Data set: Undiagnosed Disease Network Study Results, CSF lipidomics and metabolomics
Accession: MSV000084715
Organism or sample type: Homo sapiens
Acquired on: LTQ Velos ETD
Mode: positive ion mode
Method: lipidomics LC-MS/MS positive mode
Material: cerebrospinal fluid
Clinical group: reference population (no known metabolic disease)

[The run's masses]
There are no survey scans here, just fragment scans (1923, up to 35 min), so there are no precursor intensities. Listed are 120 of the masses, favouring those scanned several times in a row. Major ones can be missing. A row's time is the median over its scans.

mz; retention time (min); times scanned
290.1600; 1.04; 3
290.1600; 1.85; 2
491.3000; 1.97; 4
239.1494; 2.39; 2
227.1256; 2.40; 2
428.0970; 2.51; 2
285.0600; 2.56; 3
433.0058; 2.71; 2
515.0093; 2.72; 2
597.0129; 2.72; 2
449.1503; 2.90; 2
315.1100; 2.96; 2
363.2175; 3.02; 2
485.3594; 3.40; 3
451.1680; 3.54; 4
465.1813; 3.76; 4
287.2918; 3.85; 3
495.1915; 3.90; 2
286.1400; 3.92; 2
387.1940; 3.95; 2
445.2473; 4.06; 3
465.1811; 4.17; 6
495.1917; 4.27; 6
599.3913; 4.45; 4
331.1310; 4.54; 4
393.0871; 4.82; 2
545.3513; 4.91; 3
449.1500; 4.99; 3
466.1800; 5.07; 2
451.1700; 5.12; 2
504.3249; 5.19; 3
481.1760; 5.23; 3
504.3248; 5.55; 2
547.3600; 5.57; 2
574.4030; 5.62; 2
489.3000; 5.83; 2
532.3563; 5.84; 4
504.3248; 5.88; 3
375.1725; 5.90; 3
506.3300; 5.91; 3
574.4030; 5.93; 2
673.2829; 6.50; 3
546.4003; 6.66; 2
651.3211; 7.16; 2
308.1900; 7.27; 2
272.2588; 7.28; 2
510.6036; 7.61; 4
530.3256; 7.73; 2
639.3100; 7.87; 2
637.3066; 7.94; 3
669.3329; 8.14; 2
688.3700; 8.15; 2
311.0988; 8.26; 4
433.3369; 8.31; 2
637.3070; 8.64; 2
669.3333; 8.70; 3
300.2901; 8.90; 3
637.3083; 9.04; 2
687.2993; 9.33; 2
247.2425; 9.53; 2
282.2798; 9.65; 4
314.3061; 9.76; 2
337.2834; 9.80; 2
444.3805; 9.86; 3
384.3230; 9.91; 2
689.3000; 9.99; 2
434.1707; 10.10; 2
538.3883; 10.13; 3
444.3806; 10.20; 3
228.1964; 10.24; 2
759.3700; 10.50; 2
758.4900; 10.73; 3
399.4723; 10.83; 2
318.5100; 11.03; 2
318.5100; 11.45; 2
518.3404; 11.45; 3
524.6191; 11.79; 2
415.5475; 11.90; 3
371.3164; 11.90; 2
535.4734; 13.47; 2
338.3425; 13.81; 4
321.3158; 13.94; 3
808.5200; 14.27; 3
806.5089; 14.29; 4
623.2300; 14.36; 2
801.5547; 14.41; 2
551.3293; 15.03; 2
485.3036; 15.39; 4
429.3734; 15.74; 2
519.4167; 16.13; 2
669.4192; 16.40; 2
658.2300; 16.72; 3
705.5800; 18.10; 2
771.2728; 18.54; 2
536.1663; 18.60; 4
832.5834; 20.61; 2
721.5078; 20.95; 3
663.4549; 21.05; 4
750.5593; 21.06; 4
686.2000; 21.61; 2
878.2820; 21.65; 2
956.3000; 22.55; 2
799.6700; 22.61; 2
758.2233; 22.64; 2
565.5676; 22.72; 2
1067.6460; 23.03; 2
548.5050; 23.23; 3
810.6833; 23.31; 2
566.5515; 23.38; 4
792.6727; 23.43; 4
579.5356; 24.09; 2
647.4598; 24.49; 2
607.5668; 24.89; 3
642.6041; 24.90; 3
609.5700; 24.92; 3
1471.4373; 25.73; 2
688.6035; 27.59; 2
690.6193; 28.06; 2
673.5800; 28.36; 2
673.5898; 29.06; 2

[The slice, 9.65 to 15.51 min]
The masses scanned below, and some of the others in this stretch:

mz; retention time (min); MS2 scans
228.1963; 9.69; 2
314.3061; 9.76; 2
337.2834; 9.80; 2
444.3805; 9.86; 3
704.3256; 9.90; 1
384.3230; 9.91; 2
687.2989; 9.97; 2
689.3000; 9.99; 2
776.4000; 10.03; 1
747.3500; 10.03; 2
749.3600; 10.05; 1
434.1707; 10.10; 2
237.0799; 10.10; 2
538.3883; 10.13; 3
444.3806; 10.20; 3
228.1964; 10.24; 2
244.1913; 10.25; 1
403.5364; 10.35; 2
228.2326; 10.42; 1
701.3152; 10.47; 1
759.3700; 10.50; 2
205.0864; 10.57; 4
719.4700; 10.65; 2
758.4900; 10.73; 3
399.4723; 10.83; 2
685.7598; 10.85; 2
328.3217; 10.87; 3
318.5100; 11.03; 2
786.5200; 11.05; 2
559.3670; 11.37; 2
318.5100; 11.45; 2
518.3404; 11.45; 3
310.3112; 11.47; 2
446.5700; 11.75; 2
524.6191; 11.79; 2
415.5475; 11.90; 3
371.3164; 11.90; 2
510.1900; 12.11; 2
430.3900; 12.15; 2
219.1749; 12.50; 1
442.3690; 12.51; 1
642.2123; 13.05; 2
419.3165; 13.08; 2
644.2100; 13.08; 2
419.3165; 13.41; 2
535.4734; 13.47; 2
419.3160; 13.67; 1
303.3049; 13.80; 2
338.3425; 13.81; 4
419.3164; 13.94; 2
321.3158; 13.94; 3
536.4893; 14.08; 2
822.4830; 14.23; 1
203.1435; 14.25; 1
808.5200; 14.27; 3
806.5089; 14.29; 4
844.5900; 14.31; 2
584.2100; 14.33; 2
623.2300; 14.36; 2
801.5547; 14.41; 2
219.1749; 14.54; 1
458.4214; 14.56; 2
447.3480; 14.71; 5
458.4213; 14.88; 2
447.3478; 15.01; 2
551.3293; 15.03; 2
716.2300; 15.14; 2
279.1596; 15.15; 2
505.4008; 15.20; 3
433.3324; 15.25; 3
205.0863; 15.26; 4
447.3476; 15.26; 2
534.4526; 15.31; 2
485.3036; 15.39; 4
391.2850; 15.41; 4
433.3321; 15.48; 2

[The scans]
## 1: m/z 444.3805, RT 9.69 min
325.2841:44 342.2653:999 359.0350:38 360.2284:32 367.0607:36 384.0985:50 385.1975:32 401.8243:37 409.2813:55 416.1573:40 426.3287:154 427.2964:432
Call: Tentative composition C24H50N3O4+. A better scan would help confirm this. Confidence 0.78.
Fragment ions:
- 342.2653: C19H36NO4+

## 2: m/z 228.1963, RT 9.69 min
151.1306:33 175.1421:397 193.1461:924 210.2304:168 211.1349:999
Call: Tentative composition C13H26NO2+. A better scan would help confirm this. Much of the strong signal is not assigned to this ion.

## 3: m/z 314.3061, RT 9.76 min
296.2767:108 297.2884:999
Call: Ion formula C19H40NO2+; adduct and structure open. Much of the strong signal is not assigned to this ion.

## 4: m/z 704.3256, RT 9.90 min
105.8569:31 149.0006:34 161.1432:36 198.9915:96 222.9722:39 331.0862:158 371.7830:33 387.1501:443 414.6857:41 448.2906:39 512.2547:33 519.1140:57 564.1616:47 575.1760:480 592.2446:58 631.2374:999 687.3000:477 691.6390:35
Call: Precursor loses NH3 to 687.3000. Tentative formulas, best first: C34H51NNaO13+, score 0.40.

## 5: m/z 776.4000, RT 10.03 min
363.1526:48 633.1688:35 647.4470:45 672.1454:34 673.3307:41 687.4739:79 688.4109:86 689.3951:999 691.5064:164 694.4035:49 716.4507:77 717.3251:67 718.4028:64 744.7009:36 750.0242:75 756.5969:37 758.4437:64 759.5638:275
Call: [M+Na]+ of C43H55N5O7; best candidate, uncertain: Vindesine, CCC1(O)CC2CN(CCc3c([nH]c4ccccc34)C(C(=O)OC)(c3cc4c(cc3OC)N(C)C3C(O)(C(N)=O)C(O)C5(CC)C=CCN6CCC43C65)C2)C1. Confidence 0.58.
Possible structures for C43H55N5O7 [M+Na]+ (probability):
- Vindesine, CCC1(O)CC2CN(CCc3c([nH]c4ccccc34)C(C(=O)OC)(c3cc4c(cc3OC)N(C)C3C(O)(C(N)=O)C(O)C5(CC)C=CCN6CCC43C65)C2)C1: 58%
- something else: 42%
Fragment ions:
- 717.3251: C40H46N4NaO7+ (C3H9N lost)
- 673.3307: C42H45N2O6+
- 363.1526: C16H24N2NaO6+

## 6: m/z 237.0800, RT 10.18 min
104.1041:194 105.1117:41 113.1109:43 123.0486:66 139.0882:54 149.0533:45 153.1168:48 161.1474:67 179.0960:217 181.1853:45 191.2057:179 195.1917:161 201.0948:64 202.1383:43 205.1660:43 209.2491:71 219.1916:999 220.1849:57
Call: Tentative composition C12H14ClN2O+. A better scan would help confirm this. Much of the strong signal is not assigned to this ion.

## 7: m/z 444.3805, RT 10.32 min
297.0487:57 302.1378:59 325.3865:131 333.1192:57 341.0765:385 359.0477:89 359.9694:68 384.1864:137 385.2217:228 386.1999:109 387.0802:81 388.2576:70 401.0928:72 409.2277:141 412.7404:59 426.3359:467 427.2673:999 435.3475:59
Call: Likely siloxane background ion. A better scan would help confirm this. Confidence 0.93.

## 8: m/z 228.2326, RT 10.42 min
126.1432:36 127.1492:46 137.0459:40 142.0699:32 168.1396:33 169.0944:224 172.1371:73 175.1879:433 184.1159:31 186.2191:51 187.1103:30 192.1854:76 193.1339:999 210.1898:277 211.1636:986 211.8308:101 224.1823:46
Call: Tentative composition C14H30NO+. A better scan would help confirm this.

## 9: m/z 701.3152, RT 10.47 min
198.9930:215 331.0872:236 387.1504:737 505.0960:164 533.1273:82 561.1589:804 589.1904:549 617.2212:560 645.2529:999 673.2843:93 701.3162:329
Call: Precursor loses C4H8 to 645.2529. Tentative formulas, best first: C35H50NaO13+, score 0.61. The first would be C35H50O13 as [M+Na]+. Assuming C35H50NaO13+: peaks explained: 673.2843 C33H46NaO13+, 645.2529 C31H42NaO13+, 617.2212 C29H38NaO13+, 589.1904 C27H34NaO13+, 561.1589 C25H30NaO13+, 533.1273 C23H26NaO13+, 505.0960 C21H22NaO13+, 387.1504 C14H27O12+, 331.0872 C10H19O12+.

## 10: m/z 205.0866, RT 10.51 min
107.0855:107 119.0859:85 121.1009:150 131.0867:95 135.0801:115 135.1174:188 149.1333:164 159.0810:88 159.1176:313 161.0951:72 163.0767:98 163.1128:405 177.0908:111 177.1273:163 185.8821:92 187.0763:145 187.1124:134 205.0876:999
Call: Tentative composition C12H13O3+. A better scan would help confirm this.

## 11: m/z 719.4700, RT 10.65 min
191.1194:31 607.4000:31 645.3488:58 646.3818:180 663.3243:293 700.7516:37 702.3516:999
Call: Tentative composition C36H72KO11+. This ion alone may not settle the call. Much of the strong signal is not assigned to this ion.

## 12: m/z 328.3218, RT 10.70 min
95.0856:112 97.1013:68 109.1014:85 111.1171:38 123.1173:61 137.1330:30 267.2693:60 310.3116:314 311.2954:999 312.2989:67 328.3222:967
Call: [M+H]+ of C20H41NO2; probably NAE 18:0, CCCCCCCCCCCCCCCCCC(=O)NCCO or a near isomer. Confidence 0.70.
Fragment ions:
- 328.3222: precursor
- 311.2954: C20H39O2+ (NH3 lost)
- 310.3116: C20H40NO+ (H2O lost)
- 267.2693: C18H35O+ (C2H7NO lost)
- 123.1173: C9H15+
- 109.1014: C8H13+
- 97.1013: C7H13+
- 95.0856: C7H11+

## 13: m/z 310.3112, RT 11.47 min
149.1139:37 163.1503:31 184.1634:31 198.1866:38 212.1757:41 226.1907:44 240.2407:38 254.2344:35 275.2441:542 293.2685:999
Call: Tentative composition C20H40NO+.

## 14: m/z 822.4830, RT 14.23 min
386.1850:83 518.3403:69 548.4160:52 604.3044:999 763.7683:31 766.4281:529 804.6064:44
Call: Tentative composition C48H69KN3O6+. This ion alone may not settle the call. Confidence 0.68.
Fragment ions:
- 604.3044: C34H47KNO6+
- 386.1850: C19H29KN3O3+

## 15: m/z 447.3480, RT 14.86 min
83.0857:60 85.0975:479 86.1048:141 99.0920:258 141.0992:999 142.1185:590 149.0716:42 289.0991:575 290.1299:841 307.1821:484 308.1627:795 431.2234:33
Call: Tentative composition C28H47O4+. A better scan would help confirm this. Much of the strong signal is not assigned to this ion.

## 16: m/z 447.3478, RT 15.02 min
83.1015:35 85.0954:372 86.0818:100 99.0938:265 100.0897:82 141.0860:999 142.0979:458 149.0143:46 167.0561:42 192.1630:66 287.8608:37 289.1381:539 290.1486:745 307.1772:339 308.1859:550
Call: Tentative composition C28H47O4+. A better scan would help confirm this. Much of the strong signal is not assigned to this ion.

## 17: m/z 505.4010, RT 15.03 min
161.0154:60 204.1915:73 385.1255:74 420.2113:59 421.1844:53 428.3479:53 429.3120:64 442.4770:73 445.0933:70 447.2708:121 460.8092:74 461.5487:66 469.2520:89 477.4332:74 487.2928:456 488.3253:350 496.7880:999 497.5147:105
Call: Tentative composition C30H53N2O4+. A better scan would help confirm this. Much of the strong signal is not assigned to this ion.

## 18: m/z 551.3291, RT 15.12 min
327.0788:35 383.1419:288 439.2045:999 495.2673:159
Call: [M+H]+ of C34H47O4P; best candidate, uncertain: bis(2,4-ditert-butylphenyl) phenyl phosphate, CC(C)(C)c1ccc(OP(=O)(Oc2ccccc2)Oc2ccc(C(C)(C)C)cc2C(C)(C)C)c(C(C)(C)C)c1. Confidence 0.55. Likely class: Organic phosphoric acids and derivatives.
Possible structures for C34H47O4P [M+H]+ (probability):
- bis(2,4-ditert-butylphenyl) phenyl phosphate, CC(C)(C)c1ccc(OP(=O)(Oc2ccccc2)Oc2ccc(C(C)(C)C)cc2C(C)(C)C)c(C(C)(C)C)c1: 55%
- something else: 45%
Fragment ions:
- 495.2673: C30H40O4P+ (C4H8 lost)
- 439.2045: C26H32O4P+
- 383.1419: C22H24O4P+

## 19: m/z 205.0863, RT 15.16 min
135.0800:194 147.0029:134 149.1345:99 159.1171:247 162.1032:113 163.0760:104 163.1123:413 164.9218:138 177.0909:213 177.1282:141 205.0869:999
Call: Tentative composition C12H13O3+. A better scan would help confirm this.

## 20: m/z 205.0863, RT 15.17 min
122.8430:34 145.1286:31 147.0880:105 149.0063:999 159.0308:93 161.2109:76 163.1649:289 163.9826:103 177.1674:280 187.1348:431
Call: Ion formula C12H13O3+; adduct and structure open. A better scan would help confirm this. Much of the strong signal is not assigned to this ion.

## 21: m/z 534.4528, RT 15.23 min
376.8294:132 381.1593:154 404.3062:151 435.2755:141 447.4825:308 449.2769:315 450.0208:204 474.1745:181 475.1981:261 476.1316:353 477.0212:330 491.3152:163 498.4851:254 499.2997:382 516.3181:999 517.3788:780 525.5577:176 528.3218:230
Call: Tentative composition C33H60NO4+. A better scan would help confirm this. Much of the strong signal is not assigned to this ion.

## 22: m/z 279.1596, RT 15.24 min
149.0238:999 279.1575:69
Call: Likely formula C16H22O4 ([M+H]+, ion C16H23O4+). Confidence 0.78. Likely class: Benzene and substituted derivatives.
Possible structures for C16H22O4 [M+H]+ (probability):
- Octyl hydrogen phthalate, CCCCCCCCOC(=O)c1ccccc1C(=O)O: 28%
- Dibutyl phthalate, CCCCOC(=O)c1ccccc1C(=O)OCCCC: 7%
- Diisobutyl phthalate, CC(C)COC(=O)c1ccccc1C(=O)OCC(C)C: 7%
- something else: 58%
Fragment ions:
- 279.1575: precursor
- 149.0238: C8H5O3+

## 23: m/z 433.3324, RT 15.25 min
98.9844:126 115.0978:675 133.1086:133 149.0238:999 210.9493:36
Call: Tentative composition C27H45O4+. Confidence 0.58.
Possible structures for C27H44O4 [M+H]+ (probability):
- 2-O-decyl 1-O-nonyl benzene-1,2-dicarboxylate, CCCCCCCCCCOC(=O)c1ccccc1C(=O)OCCCCCCCCC: 10%
- something else: 90%
Fragment ions:
- 149.0238: C8H5O3+

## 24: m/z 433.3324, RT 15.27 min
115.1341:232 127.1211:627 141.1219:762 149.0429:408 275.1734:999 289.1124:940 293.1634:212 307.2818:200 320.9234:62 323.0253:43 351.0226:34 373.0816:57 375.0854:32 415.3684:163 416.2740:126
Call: Tentative composition C27H45O4+. A better scan would help confirm this. Much of the strong signal is not assigned to this ion.

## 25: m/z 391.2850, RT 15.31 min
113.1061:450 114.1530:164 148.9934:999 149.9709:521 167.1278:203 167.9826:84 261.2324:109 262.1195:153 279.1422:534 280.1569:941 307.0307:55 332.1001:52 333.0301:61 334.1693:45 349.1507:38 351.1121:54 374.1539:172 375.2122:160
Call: Tentative composition C24H39O4+. A better scan would help confirm this. Much of the strong signal is not assigned to this ion.

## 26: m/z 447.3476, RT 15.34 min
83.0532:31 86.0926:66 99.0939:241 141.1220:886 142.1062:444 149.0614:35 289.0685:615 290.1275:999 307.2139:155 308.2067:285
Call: Tentative composition C28H47O4+. A better scan would help confirm this. Much of the strong signal is not assigned to this ion.

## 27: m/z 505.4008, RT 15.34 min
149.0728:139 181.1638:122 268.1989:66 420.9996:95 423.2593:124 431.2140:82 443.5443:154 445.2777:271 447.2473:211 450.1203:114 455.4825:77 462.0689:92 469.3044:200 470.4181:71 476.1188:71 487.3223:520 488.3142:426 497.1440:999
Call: Tentative composition C30H53N2O4+. A better scan would help confirm this. Much of the strong signal is not assigned to this ion.

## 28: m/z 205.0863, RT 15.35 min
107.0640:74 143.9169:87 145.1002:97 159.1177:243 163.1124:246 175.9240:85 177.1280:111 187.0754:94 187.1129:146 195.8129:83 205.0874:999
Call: Tentative composition C12H13O3+.

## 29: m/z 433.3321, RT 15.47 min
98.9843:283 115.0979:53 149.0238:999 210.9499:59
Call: Tentative composition C27H45O4+. Confidence 0.58.
Possible structures for C27H44O4 [M+H]+ (probability):
- 2-O-decyl 1-O-nonyl benzene-1,2-dicarboxylate, CCCCCCCCCCOC(=O)c1ccccc1C(=O)OCCCCCCCCC: 16%
- something else: 84%
Fragment ions:
- 149.0238: C8H5O3+

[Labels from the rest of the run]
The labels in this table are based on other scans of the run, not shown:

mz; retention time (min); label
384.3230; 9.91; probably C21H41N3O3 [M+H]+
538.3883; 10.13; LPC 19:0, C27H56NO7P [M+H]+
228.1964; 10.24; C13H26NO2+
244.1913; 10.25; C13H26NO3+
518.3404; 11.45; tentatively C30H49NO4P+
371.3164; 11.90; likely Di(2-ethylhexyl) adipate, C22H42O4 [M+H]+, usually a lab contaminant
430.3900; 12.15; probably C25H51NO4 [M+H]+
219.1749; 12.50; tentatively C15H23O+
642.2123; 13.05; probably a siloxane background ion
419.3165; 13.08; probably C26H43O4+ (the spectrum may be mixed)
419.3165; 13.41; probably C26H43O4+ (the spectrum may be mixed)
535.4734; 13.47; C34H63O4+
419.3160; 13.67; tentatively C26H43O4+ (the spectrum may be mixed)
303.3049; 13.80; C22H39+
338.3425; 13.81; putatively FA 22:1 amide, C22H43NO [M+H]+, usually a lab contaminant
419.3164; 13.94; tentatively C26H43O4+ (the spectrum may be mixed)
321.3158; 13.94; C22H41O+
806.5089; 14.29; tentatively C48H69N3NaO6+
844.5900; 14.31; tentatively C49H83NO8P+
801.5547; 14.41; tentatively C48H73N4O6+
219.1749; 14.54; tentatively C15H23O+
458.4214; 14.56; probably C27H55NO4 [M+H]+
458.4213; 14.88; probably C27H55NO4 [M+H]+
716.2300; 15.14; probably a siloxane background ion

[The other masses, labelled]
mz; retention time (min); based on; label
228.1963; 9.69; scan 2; tentatively C13H26NO2+ (the spectrum may be mixed)
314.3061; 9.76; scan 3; probably C19H40NO2+ (the spectrum may be mixed)
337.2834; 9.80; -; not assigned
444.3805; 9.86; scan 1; tentatively C24H50N3O4+
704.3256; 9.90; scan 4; not assigned
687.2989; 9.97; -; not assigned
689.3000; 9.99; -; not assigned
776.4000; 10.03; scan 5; tentatively Vindesine, C43H55N5O7 [M+Na]+
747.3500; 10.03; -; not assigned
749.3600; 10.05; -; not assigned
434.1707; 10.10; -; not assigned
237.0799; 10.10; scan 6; tentatively C12H14ClN2O+ (the spectrum may be mixed)
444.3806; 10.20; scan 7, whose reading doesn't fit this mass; not assigned
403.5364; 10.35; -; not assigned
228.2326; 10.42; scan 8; tentatively C14H30NO+
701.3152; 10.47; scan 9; not assigned
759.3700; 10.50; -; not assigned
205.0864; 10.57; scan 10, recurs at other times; tentatively C12H13O3+ (perhaps background, or a peak's tail)
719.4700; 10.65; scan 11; tentatively C36H72KO11+ (the spectrum may be mixed)
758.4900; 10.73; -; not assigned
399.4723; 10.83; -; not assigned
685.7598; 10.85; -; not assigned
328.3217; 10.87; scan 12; likely NAE 18:0 or an isomer, C20H41NO2 [M+H]+
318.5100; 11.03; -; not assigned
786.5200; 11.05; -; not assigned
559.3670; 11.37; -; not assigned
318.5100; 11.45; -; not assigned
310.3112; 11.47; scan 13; tentatively C20H40NO+
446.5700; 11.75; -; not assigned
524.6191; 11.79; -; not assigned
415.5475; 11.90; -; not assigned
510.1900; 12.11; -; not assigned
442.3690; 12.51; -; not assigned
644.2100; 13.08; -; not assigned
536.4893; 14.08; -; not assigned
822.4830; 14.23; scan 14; tentatively C48H69KN3O6+
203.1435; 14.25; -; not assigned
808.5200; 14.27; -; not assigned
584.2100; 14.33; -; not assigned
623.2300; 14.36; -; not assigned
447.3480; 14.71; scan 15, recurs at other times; tentatively C28H47O4+ (the spectrum may be mixed) (perhaps background, or a peak's tail)
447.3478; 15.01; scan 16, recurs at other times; tentatively C28H47O4+ (the spectrum may be mixed) (perhaps background, or a peak's tail)
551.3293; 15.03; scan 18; tentatively bis(2,4-ditert-butylphenyl) phenyl phosphate, C34H47O4P [M+H]+, usually a lab contaminant
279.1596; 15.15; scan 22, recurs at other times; probably C16H22O4 [M+H]+ (perhaps background, or a peak's tail)
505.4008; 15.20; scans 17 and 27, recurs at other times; tentatively C30H53N2O4+ (the spectrum may be mixed) (perhaps background, or a peak's tail)
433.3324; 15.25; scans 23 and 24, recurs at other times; tentatively C27H45O4+ (perhaps background, or a peak's tail)
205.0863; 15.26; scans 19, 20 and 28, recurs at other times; tentatively C12H13O3+ (perhaps background, or a peak's tail)
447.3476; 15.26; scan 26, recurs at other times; tentatively C28H47O4+ (the spectrum may be mixed) (perhaps background, or a peak's tail)
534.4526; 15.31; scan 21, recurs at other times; tentatively C33H60NO4+ (the spectrum may be mixed) (perhaps background, or a peak's tail)
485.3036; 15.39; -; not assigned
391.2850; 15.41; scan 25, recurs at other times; tentatively C24H39O4+ (the spectrum may be mixed) (perhaps background, or a peak's tail)
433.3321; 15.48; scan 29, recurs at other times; tentatively C27H45O4+ (perhaps background, or a peak's tail)